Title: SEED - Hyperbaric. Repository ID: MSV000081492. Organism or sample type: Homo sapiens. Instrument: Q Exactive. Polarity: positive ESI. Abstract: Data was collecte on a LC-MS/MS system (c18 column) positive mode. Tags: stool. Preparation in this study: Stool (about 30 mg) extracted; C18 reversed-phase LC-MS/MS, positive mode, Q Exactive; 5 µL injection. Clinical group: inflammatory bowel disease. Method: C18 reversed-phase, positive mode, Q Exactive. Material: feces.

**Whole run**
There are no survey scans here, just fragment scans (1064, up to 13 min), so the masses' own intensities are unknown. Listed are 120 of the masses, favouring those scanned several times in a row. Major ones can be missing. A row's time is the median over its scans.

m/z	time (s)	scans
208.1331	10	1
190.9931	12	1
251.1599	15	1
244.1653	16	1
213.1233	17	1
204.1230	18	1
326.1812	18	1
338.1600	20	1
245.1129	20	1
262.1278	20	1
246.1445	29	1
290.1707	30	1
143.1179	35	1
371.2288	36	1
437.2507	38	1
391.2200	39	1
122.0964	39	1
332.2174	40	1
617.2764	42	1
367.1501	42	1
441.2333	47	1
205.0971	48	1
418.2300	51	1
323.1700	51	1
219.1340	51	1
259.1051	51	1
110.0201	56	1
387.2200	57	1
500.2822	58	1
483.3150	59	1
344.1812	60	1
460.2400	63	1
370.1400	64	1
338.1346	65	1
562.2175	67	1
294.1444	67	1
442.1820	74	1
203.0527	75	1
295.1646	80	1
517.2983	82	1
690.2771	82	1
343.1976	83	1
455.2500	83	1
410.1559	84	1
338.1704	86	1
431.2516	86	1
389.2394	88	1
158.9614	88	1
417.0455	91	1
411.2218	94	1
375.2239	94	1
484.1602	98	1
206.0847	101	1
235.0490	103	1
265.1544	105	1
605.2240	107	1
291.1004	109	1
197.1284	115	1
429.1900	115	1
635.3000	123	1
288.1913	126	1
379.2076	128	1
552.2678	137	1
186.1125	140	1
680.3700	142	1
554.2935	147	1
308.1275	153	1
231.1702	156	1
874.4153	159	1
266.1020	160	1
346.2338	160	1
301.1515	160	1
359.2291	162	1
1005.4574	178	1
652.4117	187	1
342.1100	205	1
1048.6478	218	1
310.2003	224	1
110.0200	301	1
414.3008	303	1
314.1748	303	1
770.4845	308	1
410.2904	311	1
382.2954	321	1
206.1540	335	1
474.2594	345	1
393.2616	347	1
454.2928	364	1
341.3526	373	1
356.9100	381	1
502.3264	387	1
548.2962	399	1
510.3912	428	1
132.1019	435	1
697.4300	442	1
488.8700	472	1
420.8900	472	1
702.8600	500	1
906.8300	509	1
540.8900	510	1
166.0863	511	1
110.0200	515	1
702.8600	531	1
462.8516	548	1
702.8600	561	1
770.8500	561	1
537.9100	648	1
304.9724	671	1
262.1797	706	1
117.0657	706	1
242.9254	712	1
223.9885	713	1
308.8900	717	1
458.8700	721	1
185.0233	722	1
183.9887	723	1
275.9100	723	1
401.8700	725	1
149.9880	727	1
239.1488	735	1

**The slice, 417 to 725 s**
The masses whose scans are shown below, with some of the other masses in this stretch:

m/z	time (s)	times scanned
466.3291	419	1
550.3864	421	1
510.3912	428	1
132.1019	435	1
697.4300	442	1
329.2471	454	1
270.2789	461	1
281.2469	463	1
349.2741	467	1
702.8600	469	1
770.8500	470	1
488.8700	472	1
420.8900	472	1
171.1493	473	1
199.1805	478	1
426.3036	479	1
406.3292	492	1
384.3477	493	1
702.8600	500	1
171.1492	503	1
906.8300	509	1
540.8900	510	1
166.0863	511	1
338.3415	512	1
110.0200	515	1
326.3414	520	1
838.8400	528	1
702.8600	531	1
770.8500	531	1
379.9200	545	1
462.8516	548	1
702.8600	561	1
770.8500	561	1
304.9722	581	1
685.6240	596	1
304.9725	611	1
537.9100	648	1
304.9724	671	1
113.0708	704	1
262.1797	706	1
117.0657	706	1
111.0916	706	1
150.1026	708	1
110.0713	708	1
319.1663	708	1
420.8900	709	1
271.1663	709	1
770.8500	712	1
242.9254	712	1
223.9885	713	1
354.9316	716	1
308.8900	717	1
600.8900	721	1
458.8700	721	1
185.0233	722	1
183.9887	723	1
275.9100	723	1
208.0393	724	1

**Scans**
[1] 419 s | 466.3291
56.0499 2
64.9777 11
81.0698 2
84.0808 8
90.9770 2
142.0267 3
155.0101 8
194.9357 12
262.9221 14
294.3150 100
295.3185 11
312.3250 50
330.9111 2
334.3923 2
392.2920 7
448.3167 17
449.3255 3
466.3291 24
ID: Ion C23H49NO6P+, likely [M+H]+ of C23H48NO6P; structure open. (p = 0.94). Class: Glycerophospholipids.
Fragment ions:
  m/z 466.3291 C23H49NO6P+ (precursor)
  m/z 448.3167 C23H47NO5P+ (H2O lost)
  m/z 392.2920 C20H43NO4P+ (C3H6O2 lost)
  m/z 312.3250 C20H42NO+
  m/z 294.3150 C20H40N+
  m/z 155.0101 C3H8O5P+
  m/z 84.0808 C5H10N+

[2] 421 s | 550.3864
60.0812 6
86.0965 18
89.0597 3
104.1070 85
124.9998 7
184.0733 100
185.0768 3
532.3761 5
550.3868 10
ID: Lipid: LPC 20:1 (C28H56NO7P, [M+H]+). Double-bond position and branching are not determined.
Fragment ions:
  m/z 550.3868 C28H57NO7P+ (precursor)
  m/z 532.3761 C28H55NO6P+ (H2O lost)
  m/z 184.0733 C5H15NO4P+
  m/z 124.9998 C2H6O4P+
  m/z 104.1070 C5H14NO+
  m/z 86.0965 C5H12N+
  m/z 60.0812 C3H10N+

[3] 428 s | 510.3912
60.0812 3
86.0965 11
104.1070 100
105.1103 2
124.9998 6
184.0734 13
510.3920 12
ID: Lipid LPC O-18:0 (C26H56NO6P, [M+H]+), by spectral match. Class: ether lysophosphatidylcholine.
Fragment ions:
  m/z 510.3920 C26H57NO6P+ (precursor)
  m/z 184.0734 C5H15NO4P+
  m/z 124.9998 C2H6O4P+
  m/z 104.1070 C5H14NO+
  m/z 86.0965 C5H12N+
  m/z 60.0812 C3H10N+

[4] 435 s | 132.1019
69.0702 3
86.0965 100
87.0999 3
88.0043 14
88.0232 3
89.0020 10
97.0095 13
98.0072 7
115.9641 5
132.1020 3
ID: Ion C6H14NO2+, likely [M+H]+ of C6H13NO2; structure open. (p = 1.00). Class: Carboxylic acids and derivatives.
Fragment ions:
  m/z 132.1020 C6H14NO2+ (precursor)
  m/z 86.0965 C5H12N+ (CH2O2 lost)
Chance of each structure for C6H13NO2 [M+H]+:
  Leucine, CC(C)CC(N)C(=O)O, p=0.13
  Isoleucine, CCC(C)C(N)C(=O)O, p=0.06
  Norleucine, CCCCC(N)C(=O)O, p=0.04
  none of these, p=0.77

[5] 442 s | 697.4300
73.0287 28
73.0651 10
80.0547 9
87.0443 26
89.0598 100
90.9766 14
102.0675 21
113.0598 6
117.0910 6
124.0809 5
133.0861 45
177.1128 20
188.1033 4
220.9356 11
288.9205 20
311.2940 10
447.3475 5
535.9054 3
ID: Fragments with one fitting formula: 133.0861 C6H13O3+, 117.0910 C6H13O2+, 113.0598 C6H9O2+, 89.0598 C4H9O2+, 87.0443 C4H7O2+, 73.0651 C4H9O+, 73.0287 C3H5O2+.

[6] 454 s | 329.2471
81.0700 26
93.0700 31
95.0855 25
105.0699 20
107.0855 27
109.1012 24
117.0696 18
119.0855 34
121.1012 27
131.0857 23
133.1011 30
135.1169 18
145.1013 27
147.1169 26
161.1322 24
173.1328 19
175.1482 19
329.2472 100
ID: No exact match. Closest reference: 2-Androstenone, CC12CCC3C(CCC4CC=CCC43C)C1CCC2=O ([M+H]+ 273.2213), shifted by +56.0262 (+C3H4O). Ion C22H33O2+, neutral C22H32O2. The formula is firmer than the structure.
Fragment ions:
  m/z 329.2472 C22H33O2+ (precursor)
  m/z 175.1482 C13H19+
  m/z 173.1328 C13H17+
  m/z 161.1322 C12H17+
  m/z 147.1169 C11H15+
  m/z 145.1013 C11H13+
  m/z 135.1169 C10H15+
  m/z 133.1011 C10H13+
  m/z 131.0857 C10H11+
  m/z 121.1012 C9H13+
  m/z 119.0855 C9H11+
  m/z 117.0696 C9H9+
  m/z 109.1012 C8H13+
  m/z 107.0855 C8H11+
  m/z 105.0699 C8H9+
  m/z 95.0855 C7H11+
  m/z 93.0700 C7H9+
  m/z 81.0700 C6H9+

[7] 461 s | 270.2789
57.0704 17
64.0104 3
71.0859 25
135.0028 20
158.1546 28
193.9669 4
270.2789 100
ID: Ion C17H36NO+, likely [M+H]+ of C17H35NO; structure open. (p = 0.96).
Fragment ions:
  m/z 270.2789 C17H36NO+ (precursor)
  m/z 158.1546 C9H20NO+
  m/z 71.0859 C5H11+
  m/z 57.0704 C4H9+
Chance of each structure for C17H35NO [M+H]+:
  N,N-bis(2-ethylhexyl)formamide, CCCCC(CC)CN(C=O)CC(CC)CCCC, p=0.24
  N-octylnonanamide, CCCCCCCCNC(=O)CCCCCCCC, p=0.06
  N,N-dioctylformamide, CCCCCCCCN(C=O)CCCCCCCC, p=0.04
  none of these, p=0.66

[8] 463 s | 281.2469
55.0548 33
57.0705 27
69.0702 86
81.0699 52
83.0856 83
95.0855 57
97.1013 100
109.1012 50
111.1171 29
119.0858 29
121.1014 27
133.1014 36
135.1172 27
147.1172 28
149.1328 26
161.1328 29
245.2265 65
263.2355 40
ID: Composition C18H33O2+; not identified further. (p = 1.00). Class: Fatty Acyls.
Fragment ions:
  m/z 245.2265 C18H29+ (2 H2O lost)
  m/z 149.1328 C11H17+
  m/z 147.1172 C11H15+
  m/z 135.1172 C10H15+
  m/z 133.1014 C10H13+
  m/z 121.1014 C9H13+
  m/z 119.0858 C9H11+
  m/z 111.1171 C8H15+
  m/z 109.1012 C8H13+
  m/z 97.1013 C7H13+
  m/z 95.0855 C7H11+
  m/z 83.0856 C6H11+
  m/z 81.0699 C6H9+
  m/z 69.0702 C5H9+
  m/z 57.0705 C4H9+
  m/z 55.0548 C4H7+

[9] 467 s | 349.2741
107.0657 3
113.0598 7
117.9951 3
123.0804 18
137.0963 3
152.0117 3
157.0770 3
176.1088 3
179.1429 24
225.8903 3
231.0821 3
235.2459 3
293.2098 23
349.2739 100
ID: Composition C22H37O3+; not identified further. (p = 0.99).
Fragment ions:
  m/z 349.2739 C22H37O3+ (precursor)
  m/z 293.2098 C18H29O3+ (C4H8 lost)
  m/z 179.1429 C12H19O+
  m/z 137.0963 C9H13O+
  m/z 123.0804 C8H11O+
  m/z 113.0598 C6H9O2+
Chance of each structure for C22H36O3 [M+H]+:
  CCCC=Cc1oc(CCCCCCCCCCC(=O)O)c(C)c1C, p=0.13
  none of these, p=0.87

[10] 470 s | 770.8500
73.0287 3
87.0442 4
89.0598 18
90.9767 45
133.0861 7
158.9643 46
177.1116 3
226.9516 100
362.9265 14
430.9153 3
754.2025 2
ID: Fragments with one fitting formula: 133.0861 C6H13O3+, 89.0598 C4H9O2+.

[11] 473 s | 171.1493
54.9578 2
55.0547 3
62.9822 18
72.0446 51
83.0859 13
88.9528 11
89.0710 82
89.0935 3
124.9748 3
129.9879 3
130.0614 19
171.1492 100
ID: Ion C9H19N2O+, likely [M+H]+ of C9H18N2O; structure open. (p = 0.94).
Fragment ions:
  m/z 171.1492 C9H19N2O+ (precursor)
  m/z 89.0710 C3H9N2O+ (C6H10 lost)
  m/z 83.0859 C6H11+ (C3H8N2O lost)
  m/z 72.0446 C3H6NO+ (C6H13N lost)
Chance of each structure for C9H18N2O [M+H]+:
  3-Cyclohexyl-1,1-dimethylurea, CN(C)C(=O)NC1CCCCC1, p=0.32
  none of these, p=0.68

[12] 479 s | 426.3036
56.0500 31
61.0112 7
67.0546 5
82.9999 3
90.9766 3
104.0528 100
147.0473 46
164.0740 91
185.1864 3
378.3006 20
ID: Ion formula probably C24H44NO3S+. (p = 0.50).
Fragment ions:
  m/z 378.3006 C23H40NO3+ (CH4S lost)
  m/z 164.0740 C6H14NO2S+
  m/z 147.0473 C6H11O2S+
  m/z 104.0528 C4H10NS+
  m/z 67.0546 C5H7+
  m/z 61.0112 C2H5S+
  m/z 56.0500 C3H6N+

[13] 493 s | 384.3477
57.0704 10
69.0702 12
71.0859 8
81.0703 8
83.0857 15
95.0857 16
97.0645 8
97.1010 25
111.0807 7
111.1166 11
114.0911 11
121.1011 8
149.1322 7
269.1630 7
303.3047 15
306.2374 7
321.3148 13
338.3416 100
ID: Ion C23H46NO3+, likely [M+H]+ of C23H45NO3; structure open. (p = 0.91).
Fragment ions:
  m/z 338.3416 C22H44NO+ (CH2O2 lost)
  m/z 321.3148 C22H41O+ (CH5NO2 lost)
  m/z 303.3047 C22H39+
  m/z 149.1322 C11H17+
  m/z 121.1011 C9H13+
  m/z 114.0911 C6H12NO+
  m/z 111.1166 C8H15+
  m/z 111.0807 C7H11O+
  m/z 97.1010 C7H13+
  m/z 97.0645 C6H9O+
  m/z 95.0857 C7H11+
  m/z 83.0857 C6H11+
  m/z 81.0703 C6H9+
  m/z 71.0859 C5H11+
  m/z 69.0702 C5H9+
  m/z 57.0704 C4H9+
Chance of each structure for C23H45NO3 [M+H]+:
  23-amino-23-oxotricosanoic acid, NC(=O)CCCCCCCCCCCCCCCCCCCCCC(=O)O, p=0.14
  none of these, p=0.86

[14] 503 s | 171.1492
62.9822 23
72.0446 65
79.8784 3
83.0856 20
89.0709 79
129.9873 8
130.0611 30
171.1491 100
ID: Ion C9H19N2O+, likely [M+H]+ of C9H18N2O; structure open. (p = 0.96).
Fragment ions:
  m/z 171.1491 C9H19N2O+ (precursor)
  m/z 89.0709 C3H9N2O+ (C6H10 lost)
  m/z 83.0856 C6H11+ (C3H8N2O lost)
  m/z 72.0446 C3H6NO+ (C6H13N lost)
Chance of each structure for C9H18N2O [M+H]+:
  3-Cyclohexyl-1,1-dimethylurea, CN(C)C(=O)NC1CCCCC1, p=0.32
  none of these, p=0.68

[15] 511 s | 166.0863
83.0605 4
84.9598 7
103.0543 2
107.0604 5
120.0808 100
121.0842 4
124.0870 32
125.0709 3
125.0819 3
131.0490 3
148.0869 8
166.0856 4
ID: [M+H]+ of C9H11NO2: Phenylalanine, NC(Cc1ccccc1)C(=O)O. (p = 0.91). Class: Carboxylic acids and derivatives.
Fragment ions:
  m/z 166.0856 C9H12NO2+ (precursor)
  m/z 120.0808 C8H10N+ phenylalanine immonium
Chance of each structure for C9H11NO2 [M+H]+:
  Phenylalanine, NC(Cc1ccccc1)C(=O)O, p=0.91
  none of these, p=0.09

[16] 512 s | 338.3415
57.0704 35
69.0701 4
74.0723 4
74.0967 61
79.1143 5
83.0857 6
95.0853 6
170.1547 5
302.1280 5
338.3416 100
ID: Ion C22H44NO+, likely [M+H]+ of C22H43NO; structure open. (p = 0.79).
Fragment ions:
  m/z 338.3416 C22H44NO+ (precursor)
  m/z 170.1547 C10H20NO+
  m/z 95.0853 C7H11+
  m/z 83.0857 C6H11+
  m/z 74.0967 C4H12N+
  m/z 69.0701 C5H9+
  m/z 57.0704 C4H9+

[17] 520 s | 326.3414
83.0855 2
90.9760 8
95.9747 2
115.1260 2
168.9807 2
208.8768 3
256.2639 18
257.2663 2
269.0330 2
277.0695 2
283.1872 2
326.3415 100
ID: [M+H]+ of C21H43NO; a weak lead is amylamine-C16:0, CCCCCCCCCCCCCCCC(=O)NCCCCC or something close to it.

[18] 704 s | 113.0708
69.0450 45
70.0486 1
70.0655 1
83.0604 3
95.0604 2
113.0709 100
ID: Ion C5H9N2O+, likely [M+H]+ of C5H8N2O; structure open. (p = 0.82).
Fragment ions:
  m/z 113.0709 C5H9N2O+ (precursor)
  m/z 83.0604 C4H7N2+ (CH2O lost)
  m/z 69.0450 C3H5N2+ (C2H4O lost)
Chance of each structure for C5H8N2O [M+H]+:
  OCCn1ccnc1, p=0.28
  none of these, p=0.72

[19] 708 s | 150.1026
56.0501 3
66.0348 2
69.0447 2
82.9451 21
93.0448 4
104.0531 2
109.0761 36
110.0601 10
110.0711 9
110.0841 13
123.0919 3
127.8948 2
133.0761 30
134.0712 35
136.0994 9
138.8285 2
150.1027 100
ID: Composition C8H12N3+; not identified further. (p = 1.00).
Fragment ions:
  m/z 150.1027 C8H12N3+ (precursor)
  m/z 134.0712 C7H8N3+ (CH4 lost)
  m/z 133.0761 C8H9N2+ (NH3 lost)
  m/z 123.0919 C7H11N2+ (HCN lost)
  m/z 110.0711 C5H8N3+ (C3H4 lost)
  m/z 109.0761 C6H9N2+ (C2H3N lost)
  m/z 93.0448 C5H5N2+ (C3H7N lost)
  m/z 69.0447 C3H5N2+ (C5H7N lost)
  m/z 66.0348 C4H4N+ (C4H8N2 lost)
  m/z 56.0501 C3H6N+ (C5H6N2 lost)

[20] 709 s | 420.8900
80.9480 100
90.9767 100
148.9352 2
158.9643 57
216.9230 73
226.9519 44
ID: Likely inorganic or metal-containing ion. (p = 0.80)

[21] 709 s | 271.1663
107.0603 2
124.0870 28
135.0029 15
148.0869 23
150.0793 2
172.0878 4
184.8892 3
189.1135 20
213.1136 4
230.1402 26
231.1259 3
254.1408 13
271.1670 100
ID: Ion formula probably C14H19N6+. (p = 0.58).
Fragment ions:
  m/z 271.1670 C14H19N6+ (precursor)
  m/z 254.1408 C14H16N5+ (NH3 lost)
  m/z 230.1402 C12H16N5+ (C2H3N lost)
  m/z 213.1136 C12H13N4+ (C2H6N2 lost)
  m/z 189.1135 C10H13N4+ (C4H6N2 lost)
  m/z 172.0878 C10H10N3+ (C4H9N3 lost)
  m/z 148.0869 C8H10N3+
  m/z 124.0870 C6H10N3+
  m/z 107.0603 C6H7N2+

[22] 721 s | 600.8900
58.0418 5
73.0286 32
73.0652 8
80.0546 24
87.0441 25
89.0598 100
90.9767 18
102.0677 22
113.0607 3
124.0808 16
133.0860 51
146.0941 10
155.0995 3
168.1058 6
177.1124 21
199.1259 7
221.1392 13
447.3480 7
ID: Fragments with one fitting formula: 133.0860 C6H13O3+, 89.0598 C4H9O2+, 87.0441 C4H7O2+, 73.0652 C4H9O+, 73.0286 C3H5O2+.

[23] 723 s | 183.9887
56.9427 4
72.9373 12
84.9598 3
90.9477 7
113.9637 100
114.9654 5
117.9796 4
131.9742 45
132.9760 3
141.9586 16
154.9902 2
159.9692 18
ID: Likely inorganic or metal-containing ion. (p = 0.80)

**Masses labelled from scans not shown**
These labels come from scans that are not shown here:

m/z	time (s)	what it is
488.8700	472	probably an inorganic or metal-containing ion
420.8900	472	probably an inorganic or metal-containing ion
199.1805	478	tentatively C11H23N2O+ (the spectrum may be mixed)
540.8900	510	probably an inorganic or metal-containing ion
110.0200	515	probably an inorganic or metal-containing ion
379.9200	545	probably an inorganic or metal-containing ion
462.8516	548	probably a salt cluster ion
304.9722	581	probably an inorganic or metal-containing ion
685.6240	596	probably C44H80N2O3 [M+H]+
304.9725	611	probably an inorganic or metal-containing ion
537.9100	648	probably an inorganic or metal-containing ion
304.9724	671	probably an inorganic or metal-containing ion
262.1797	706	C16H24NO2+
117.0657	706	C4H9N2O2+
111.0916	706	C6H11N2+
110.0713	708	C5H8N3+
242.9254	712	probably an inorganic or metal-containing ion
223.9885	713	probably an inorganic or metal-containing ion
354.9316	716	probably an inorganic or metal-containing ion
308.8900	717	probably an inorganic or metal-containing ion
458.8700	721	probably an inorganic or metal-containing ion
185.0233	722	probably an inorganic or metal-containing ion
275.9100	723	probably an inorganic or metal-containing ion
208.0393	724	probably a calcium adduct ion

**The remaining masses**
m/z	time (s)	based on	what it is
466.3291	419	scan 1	probably C23H48NO6P [M+H]+
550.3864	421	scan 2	LPC 20:1, C28H56NO7P [M+H]+
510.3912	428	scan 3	putatively LPC O-18:0, C26H56NO6P [M+H]+
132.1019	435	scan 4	probably C6H13NO2 [M+H]+
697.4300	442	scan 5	unlabelled
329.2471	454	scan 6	probably C22H32O2 [M+H]+
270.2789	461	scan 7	probably C17H35NO [M+H]+
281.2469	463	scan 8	C18H33O2+
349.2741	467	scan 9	C22H37O3+
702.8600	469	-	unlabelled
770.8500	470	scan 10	unlabelled
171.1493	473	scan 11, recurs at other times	probably C9H18N2O [M+H]+ (perhaps background, or a peak's tail)
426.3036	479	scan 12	tentatively C24H44NO3S+
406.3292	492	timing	probably [M+Na]+ of the molecule that gives 384.3477 (C23H45NO3)
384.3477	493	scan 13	probably C23H45NO3 [M+H]+
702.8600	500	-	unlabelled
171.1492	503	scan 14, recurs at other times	probably C9H18N2O [M+H]+ (perhaps background, or a peak's tail)
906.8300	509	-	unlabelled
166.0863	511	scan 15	Phenylalanine, C9H11NO2 [M+H]+
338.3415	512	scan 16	probably C22H43NO [M+H]+
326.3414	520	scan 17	tentatively amylamine-C16:0 or an isomer, C21H43NO [M+H]+, usually a lab contaminant
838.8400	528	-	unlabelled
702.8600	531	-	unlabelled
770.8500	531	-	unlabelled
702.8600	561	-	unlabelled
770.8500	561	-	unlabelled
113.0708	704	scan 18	probably C5H8N2O [M+H]+
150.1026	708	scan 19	C8H12N3+
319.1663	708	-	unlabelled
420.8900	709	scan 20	probably an inorganic or metal-containing ion
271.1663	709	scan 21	tentatively C14H19N6+
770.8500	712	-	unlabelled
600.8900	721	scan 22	unlabelled
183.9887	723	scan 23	probably an inorganic or metal-containing ion

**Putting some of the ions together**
- At 493 s, 2 masses probably come from one molecule, C23H45NO3: 384.3477 [M+H]+ and 406.3292 [M+Na]+.